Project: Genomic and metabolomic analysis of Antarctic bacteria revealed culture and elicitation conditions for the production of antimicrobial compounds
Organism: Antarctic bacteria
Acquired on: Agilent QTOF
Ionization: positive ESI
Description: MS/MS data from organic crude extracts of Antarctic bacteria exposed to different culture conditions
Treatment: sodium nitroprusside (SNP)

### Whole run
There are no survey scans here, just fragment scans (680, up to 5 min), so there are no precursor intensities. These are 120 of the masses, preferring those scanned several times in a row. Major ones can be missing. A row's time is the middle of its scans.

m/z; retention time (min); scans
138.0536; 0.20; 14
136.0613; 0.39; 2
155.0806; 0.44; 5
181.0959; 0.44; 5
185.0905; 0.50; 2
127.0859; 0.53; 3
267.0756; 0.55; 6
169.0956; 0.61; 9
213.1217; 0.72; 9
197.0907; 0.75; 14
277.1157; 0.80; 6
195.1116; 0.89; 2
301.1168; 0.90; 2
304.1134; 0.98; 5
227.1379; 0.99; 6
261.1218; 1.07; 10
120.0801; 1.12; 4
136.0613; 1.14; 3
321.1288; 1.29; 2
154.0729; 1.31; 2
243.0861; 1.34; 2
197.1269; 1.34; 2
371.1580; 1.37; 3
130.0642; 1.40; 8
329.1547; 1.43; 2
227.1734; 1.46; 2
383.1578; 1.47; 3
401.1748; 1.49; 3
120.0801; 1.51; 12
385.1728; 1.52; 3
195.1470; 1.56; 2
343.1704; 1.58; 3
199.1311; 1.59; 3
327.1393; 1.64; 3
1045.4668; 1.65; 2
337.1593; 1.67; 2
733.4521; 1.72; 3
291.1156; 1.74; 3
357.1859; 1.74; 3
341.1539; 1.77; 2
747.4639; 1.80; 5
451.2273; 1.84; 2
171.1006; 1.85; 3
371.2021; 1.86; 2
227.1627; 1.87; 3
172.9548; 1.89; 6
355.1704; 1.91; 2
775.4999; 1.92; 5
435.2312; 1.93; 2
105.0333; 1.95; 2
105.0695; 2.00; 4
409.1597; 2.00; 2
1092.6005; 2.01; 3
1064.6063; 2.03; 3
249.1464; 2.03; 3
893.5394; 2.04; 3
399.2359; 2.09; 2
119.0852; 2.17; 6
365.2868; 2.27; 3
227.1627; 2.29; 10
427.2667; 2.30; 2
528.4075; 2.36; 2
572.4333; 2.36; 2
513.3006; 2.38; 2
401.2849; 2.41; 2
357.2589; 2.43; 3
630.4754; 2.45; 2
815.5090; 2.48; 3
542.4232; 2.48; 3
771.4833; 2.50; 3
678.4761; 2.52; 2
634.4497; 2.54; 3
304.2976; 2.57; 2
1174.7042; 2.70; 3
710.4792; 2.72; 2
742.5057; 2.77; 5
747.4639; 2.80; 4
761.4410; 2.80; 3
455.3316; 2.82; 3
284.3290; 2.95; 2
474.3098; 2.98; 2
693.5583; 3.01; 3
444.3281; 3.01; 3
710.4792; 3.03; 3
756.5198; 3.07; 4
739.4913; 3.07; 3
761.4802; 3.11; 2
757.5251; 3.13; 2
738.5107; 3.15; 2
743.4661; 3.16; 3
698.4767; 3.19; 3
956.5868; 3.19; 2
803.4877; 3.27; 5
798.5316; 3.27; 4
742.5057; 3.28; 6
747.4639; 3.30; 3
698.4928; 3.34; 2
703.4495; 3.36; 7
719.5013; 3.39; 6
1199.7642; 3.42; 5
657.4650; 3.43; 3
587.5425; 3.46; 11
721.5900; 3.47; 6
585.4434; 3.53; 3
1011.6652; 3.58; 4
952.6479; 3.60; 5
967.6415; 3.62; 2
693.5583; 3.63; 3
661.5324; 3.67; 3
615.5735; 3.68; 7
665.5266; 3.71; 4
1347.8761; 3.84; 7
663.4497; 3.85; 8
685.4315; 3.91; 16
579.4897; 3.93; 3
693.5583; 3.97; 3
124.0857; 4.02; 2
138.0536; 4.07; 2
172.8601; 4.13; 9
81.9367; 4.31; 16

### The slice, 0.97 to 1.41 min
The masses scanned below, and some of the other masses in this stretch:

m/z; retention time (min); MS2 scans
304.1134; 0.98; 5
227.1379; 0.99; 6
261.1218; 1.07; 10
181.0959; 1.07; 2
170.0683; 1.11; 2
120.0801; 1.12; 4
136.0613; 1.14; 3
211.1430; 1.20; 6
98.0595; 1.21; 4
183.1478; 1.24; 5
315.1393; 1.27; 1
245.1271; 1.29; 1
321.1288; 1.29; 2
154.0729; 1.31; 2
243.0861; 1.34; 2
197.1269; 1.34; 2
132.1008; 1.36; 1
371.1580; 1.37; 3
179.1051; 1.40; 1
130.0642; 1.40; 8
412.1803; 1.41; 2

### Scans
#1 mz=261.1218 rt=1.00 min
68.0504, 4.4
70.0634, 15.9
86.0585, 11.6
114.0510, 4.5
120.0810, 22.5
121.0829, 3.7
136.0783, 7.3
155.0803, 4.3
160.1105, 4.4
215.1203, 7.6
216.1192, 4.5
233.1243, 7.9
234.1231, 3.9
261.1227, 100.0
Tentatively cyclo(tyrosyl-prolyl), O=C1NC(Cc2ccc(O)cc2)C(=O)N2CCCC12 or a related isomer (C14H16N2O3, [M+H]+). Estimated probability 0.52. Likely class: Carboxylic acids and derivatives. This scan alone may not settle the call.
Peaks:
- 68.0504 C4H6N+
- 70.0634 C4H8N+
- 86.0585 C4H8NO+
- 120.0810 C8H10N+
- 155.0803 C7H11N2O2+
- 160.1105 C11H14N+
- 261.1227 C14H17N2O3+ (precursor)

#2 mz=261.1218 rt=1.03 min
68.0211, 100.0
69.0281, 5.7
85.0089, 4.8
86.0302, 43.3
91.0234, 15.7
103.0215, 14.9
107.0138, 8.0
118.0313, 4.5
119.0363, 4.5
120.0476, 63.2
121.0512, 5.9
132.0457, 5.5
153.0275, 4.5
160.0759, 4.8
Composition C14H17N2O3+; not identified further. This scan alone may not settle the call. Some main peaks are unassigned, so the spectrum may be mixed.

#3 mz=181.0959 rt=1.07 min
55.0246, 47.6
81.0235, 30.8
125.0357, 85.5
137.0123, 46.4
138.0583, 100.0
Composition C9H13N2O2+; not identified further. This scan alone may not settle the call.

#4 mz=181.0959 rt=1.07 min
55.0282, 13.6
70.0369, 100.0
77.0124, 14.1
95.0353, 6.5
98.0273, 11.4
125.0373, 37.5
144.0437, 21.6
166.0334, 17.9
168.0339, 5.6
Composition C9H13N2O2+; not identified further. This scan alone may not settle the call. Some main peaks are unassigned, so the spectrum may be mixed.

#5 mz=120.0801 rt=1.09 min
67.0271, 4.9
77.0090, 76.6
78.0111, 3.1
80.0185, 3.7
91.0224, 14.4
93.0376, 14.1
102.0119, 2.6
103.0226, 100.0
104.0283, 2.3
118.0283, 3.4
Best ion formula, uncertain: C8H10N+. Some main peaks are unassigned, so the spectrum may be mixed.

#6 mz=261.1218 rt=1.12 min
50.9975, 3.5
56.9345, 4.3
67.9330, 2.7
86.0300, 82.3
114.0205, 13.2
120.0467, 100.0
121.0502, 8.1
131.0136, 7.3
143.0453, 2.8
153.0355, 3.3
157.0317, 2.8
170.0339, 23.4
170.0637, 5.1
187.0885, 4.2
Composition C14H17N2O3+; not identified further. This scan alone may not settle the call. Some main peaks are unassigned, so the spectrum may be mixed.

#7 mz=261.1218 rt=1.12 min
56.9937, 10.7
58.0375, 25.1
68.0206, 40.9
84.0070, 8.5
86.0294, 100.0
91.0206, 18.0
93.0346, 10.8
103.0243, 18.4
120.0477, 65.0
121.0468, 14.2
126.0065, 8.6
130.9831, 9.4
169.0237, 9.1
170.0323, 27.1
Composition C14H17N2O3+; not identified further. This scan alone may not settle the call. Some main peaks are unassigned, so the spectrum may be mixed.

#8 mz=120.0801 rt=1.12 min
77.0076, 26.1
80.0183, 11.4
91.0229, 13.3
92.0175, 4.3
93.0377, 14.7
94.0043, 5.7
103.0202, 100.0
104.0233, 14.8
Best ion formula, uncertain: C8H10N+.

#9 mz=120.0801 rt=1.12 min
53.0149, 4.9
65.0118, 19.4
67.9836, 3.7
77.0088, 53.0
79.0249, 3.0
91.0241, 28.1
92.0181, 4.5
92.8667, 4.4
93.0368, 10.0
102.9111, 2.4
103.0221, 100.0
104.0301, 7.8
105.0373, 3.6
Best ion formula, uncertain: C8H10N+. Some main peaks are unassigned, so the spectrum may be mixed.

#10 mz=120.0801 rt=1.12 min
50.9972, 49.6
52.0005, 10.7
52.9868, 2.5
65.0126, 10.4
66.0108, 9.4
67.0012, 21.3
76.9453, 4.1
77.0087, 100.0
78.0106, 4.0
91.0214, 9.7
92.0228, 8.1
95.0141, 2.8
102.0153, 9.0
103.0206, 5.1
Best ion formula, uncertain: C8H10N+. This scan alone may not settle the call. Some main peaks are unassigned, so the spectrum may be mixed.

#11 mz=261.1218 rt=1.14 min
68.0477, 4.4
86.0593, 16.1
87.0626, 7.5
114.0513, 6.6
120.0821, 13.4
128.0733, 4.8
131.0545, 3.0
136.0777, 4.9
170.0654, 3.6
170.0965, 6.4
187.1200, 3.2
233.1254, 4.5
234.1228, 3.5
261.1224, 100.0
Composition C14H17N2O3+; not identified further.

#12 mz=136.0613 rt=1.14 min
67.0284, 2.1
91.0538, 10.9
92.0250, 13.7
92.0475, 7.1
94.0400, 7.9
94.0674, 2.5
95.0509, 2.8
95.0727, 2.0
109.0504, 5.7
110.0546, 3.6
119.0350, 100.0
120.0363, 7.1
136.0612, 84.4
Composition C5H6N5+; not identified further. This scan alone may not settle the call. Estimated probability 0.98.
Peaks:
- 92.0250 C4H2N3+ (loss of CH4N2)
- 94.0400 C4H4N3+ (loss of CH2N2)
- 109.0504 C4H5N4+ (loss of HCN)
- 119.0350 C5H3N4+ (loss of NH3)
- 136.0612 C5H6N5+ (precursor)

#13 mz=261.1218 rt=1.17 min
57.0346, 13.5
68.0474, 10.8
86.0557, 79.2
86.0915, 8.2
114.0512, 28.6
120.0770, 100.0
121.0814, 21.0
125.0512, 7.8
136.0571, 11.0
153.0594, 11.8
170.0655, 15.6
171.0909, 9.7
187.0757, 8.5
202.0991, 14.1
Composition C14H17N2O3+; not identified further. This scan alone may not settle the call. Some main peaks are unassigned, so the spectrum may be mixed.

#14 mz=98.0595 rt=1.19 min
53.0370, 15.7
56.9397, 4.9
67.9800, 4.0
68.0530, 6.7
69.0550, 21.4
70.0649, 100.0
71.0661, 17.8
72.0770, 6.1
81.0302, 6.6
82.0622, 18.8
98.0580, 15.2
Composition C5H8NO+; not identified further. This scan alone may not settle the call. Estimated probability 0.98.
Peaks:
- 53.0370 C4H5+ (loss of CH3NO)
- 70.0649 C4H8N+ (loss of CO)

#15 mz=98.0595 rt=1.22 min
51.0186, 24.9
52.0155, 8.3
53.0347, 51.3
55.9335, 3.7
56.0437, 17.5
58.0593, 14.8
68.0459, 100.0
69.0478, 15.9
Best ion formula, uncertain: C5H8NO+. Some main peaks are unassigned, so the spectrum may be mixed.

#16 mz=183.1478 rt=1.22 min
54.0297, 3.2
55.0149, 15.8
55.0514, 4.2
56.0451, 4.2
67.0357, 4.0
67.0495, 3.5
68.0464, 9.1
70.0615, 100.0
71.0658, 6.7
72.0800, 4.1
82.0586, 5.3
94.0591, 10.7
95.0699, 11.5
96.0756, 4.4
Composition C10H19N2O+; not identified further. This scan alone may not settle the call. Some main peaks are unassigned, so the spectrum may be mixed.

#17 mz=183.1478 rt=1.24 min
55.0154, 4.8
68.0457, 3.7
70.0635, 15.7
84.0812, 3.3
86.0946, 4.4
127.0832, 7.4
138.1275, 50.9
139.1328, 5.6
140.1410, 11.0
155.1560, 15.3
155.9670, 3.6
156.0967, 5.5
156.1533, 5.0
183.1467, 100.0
Composition C10H19N2O+; not identified further. Estimated probability 0.92. Likely class: Carboxylic acids and derivatives. This scan alone may not settle the call.
Peaks:
- 70.0635 C4H8N+
- 84.0812 C5H10N+ (loss of C5H9NO)
- 86.0946 C5H12N+ (loss of C5H7NO)
- 138.1275 C9H16N+ (loss of CH3NO)
- 183.1467 C10H19N2O+ (precursor)

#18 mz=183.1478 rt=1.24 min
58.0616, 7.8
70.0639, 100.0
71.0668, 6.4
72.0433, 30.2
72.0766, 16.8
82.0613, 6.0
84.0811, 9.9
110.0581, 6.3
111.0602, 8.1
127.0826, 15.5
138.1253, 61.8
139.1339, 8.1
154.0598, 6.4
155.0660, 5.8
Ion C10H19N2O+, likely [M+H]+ of C10H18N2O; structure open. This scan alone may not settle the call. Estimated probability 0.82.
Peaks:
- 70.0639 C4H8N+
- 72.0433 C3H6NO+
- 84.0811 C5H10N+ (loss of C5H9NO)
- 110.0581 C6H8NO+ (loss of C4H11N)

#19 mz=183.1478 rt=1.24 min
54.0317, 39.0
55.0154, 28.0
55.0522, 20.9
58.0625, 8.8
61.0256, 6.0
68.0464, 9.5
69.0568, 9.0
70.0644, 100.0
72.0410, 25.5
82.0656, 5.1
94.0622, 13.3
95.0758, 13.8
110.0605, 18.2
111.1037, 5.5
Composition C10H19N2O+; not identified further. This scan alone may not settle the call. Some main peaks are unassigned, so the spectrum may be mixed.

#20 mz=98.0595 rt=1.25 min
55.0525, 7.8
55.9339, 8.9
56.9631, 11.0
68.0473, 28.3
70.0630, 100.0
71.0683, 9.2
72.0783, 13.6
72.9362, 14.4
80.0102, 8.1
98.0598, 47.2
Composition C5H8NO+; not identified further. This scan alone may not settle the call.

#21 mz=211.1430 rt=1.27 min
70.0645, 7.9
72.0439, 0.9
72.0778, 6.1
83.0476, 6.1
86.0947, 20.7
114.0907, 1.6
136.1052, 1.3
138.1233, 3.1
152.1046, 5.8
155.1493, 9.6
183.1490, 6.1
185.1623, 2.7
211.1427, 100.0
Ion C11H19N2O2+, likely [M+H]+ of C11H18N2O2; structure open. Estimated probability 0.85. Likely class: Carboxylic acids and derivatives.
Chance of each structure:
- Cyclo(proline-leucine), CC(C)CC1NC(=O)C2CCCN2C1=O as [M+H]+, p=29%
- Pro-ile, CCC(C)C(NC(=O)C1CCCN1)C(=O)O as [M+H-H2O]+, p=4%
- other, p=67%
Peaks:
- 70.0645 C4H8N+
- 72.0439 C3H6NO+
- 83.0476 C5H7O+
- 86.0947 C5H12N+
- 114.0907 C6H12NO+ (loss of C5H7NO)
- 183.1490 C10H19N2O+ (loss of CO)
- 211.1427 C11H19N2O2+ (precursor)

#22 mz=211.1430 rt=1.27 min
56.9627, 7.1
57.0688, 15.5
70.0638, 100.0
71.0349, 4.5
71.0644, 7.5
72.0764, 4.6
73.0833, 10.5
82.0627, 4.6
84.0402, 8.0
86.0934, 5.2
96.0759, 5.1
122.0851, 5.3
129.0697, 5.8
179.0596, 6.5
Ion C11H19N2O2+, likely [M+H]+ of C11H18N2O2; structure open. Estimated probability 0.86. Likely class: Carboxylic acids and derivatives.
Chance of each structure for C11H18N2O2 [M+H]+:
- Cyclo(proline-leucine), CC(C)CC1NC(=O)C2CCCN2C1=O, p=39%
- other, p=61%
Peaks:
- 57.0688 C4H9+
- 70.0638 C4H8N+
- 129.0697 C10H9+

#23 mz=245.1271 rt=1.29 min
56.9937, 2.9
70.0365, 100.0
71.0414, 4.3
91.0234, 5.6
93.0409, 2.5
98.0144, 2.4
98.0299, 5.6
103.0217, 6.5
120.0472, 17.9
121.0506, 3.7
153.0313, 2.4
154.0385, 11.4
Best ion formula, uncertain: C14H17N2O2+. This scan alone may not settle the call. Some main peaks are unassigned, so the spectrum may be mixed.

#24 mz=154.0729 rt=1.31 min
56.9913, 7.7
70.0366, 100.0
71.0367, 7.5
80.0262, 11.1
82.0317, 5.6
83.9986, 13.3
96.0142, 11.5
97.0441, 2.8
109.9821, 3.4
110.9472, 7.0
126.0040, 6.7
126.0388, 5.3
Best ion formula, uncertain: C5H8N5O+. This scan alone may not settle the call. Some main peaks are unassigned, so the spectrum may be mixed.

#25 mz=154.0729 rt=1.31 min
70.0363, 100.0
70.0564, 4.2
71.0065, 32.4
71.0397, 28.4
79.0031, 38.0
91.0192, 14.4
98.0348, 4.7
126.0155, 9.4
Best ion formula, uncertain: C5H8N5O+. This scan alone may not settle the call. Some main peaks are unassigned, so the spectrum may be mixed.

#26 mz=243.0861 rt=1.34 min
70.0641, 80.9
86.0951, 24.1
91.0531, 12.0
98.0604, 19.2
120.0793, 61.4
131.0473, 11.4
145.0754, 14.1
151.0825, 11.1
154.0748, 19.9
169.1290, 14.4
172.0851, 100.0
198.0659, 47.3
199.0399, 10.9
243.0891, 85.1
Composition C12H11N4O2+; not identified further. This scan alone may not settle the call.

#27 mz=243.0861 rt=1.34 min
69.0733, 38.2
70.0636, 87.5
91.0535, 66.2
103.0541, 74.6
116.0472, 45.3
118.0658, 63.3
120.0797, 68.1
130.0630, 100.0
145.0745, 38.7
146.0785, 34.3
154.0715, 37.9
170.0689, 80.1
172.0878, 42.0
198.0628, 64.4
Best ion formula, uncertain: C12H11N4O2+. Some main peaks are unassigned, so the spectrum may be mixed.

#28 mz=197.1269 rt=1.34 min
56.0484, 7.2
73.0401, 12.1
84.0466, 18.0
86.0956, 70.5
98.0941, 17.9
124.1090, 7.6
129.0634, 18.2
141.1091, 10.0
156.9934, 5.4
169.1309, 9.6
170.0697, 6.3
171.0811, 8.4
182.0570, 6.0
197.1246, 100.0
Neutral losses: CO to 169.1309, C5H8 to 129.0634. Small ions: 86.0956 C5H12N+, 73.0401 C2H5N2O+, 56.0484 C3H6N+.

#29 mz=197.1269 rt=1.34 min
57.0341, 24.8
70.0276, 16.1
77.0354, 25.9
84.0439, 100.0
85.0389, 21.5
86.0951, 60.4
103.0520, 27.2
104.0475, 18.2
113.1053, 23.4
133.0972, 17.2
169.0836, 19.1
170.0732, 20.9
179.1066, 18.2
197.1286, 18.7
[M+H]+ of C10H16N2O2; best candidate, uncertain: Fasoracetam, O=C1CCC(C(=O)N2CCCCC2)N1. Estimated probability 0.58.
Chance of each structure for C10H16N2O2 [M+H]+:
- Fasoracetam, O=C1CCC(C(=O)N2CCCCC2)N1, p=58%
- other, p=42%
Peaks:
- 57.0341 C3H5O+
- 70.0276 C3H4NO+
- 84.0439 C4H6NO+
- 85.0389 C3H5N2O+
- 86.0951 C5H12N+
- 104.0475 C7H6N+
- 133.0972 C5H13N2O2+ (loss of C5H4)
- 197.1286 C10H17N2O2+ (precursor)

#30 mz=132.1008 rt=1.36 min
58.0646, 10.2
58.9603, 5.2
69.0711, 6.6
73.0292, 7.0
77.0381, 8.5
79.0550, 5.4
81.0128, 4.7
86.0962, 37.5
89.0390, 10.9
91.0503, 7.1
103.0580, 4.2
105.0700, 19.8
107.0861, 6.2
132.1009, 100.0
Ion C6H14NO2+, likely [M+H]+ of C6H13NO2; structure open. This scan alone may not settle the call. Estimated probability 0.81.
Peaks:
- 58.0646 C3H8N+ (loss of C3H6O2)
- 69.0711 C5H9+ (loss of CH5NO2)
- 73.0292 C3H5O2+ (loss of C3H9N)
- 79.0550 C6H7+ (loss of 2 H2O + NH3)
- 86.0962 C5H12N+ (loss of CH2O2)
- 132.1009 C6H14NO2+ (precursor)

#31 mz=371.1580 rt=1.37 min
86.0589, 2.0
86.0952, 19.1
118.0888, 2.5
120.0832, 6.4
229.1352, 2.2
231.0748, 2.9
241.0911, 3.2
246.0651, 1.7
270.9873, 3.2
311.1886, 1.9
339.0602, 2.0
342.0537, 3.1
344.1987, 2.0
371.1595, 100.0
Small ions: 86.0952 C5H12N+, 86.0589 C4H8NO+.

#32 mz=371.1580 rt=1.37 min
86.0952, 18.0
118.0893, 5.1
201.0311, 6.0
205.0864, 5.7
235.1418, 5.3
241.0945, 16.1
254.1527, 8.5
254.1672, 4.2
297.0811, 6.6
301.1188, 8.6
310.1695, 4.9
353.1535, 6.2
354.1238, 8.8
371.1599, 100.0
Small ions: 86.0952 C5H12N+.

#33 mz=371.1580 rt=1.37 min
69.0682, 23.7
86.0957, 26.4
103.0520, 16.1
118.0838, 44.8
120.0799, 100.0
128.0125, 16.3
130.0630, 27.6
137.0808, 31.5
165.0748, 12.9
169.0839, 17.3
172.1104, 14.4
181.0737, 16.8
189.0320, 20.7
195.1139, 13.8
Small ions: 86.0957 C5H12N+, 69.0682 C5H9+.

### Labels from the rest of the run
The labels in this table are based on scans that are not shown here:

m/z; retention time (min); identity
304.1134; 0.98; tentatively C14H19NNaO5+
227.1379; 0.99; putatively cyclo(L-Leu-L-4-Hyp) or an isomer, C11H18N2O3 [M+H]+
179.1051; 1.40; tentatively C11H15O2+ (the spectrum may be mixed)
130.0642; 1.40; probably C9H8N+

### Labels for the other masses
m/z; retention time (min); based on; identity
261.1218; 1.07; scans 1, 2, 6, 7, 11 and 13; tentatively cyclo(tyrosyl-prolyl) or an isomer, C14H16N2O3 [M+H]+
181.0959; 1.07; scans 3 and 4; probably C9H13N2O2+
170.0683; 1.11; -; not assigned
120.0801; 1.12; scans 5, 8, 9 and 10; tentatively C8H10N+ (the spectrum may be mixed)
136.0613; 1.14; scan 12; probably C5H6N5+
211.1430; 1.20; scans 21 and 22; probably C11H18N2O2 [M+H]+
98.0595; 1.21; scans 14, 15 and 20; probably C5H8NO+
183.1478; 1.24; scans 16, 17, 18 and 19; probably C10H18N2O [M+H]+
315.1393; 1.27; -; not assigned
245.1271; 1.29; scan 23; tentatively C14H17N2O2+ (the spectrum may be mixed)
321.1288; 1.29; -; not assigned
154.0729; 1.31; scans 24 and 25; tentatively C5H8N5O+ (the spectrum may be mixed)
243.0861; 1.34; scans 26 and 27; probably C12H11N4O2+
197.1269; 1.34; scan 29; tentatively Fasoracetam, C10H16N2O2 [M+H]+
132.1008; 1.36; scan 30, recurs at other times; probably C6H13NO2 [M+H]+ (perhaps background, or a peak's tail)
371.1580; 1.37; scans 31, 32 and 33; not assigned
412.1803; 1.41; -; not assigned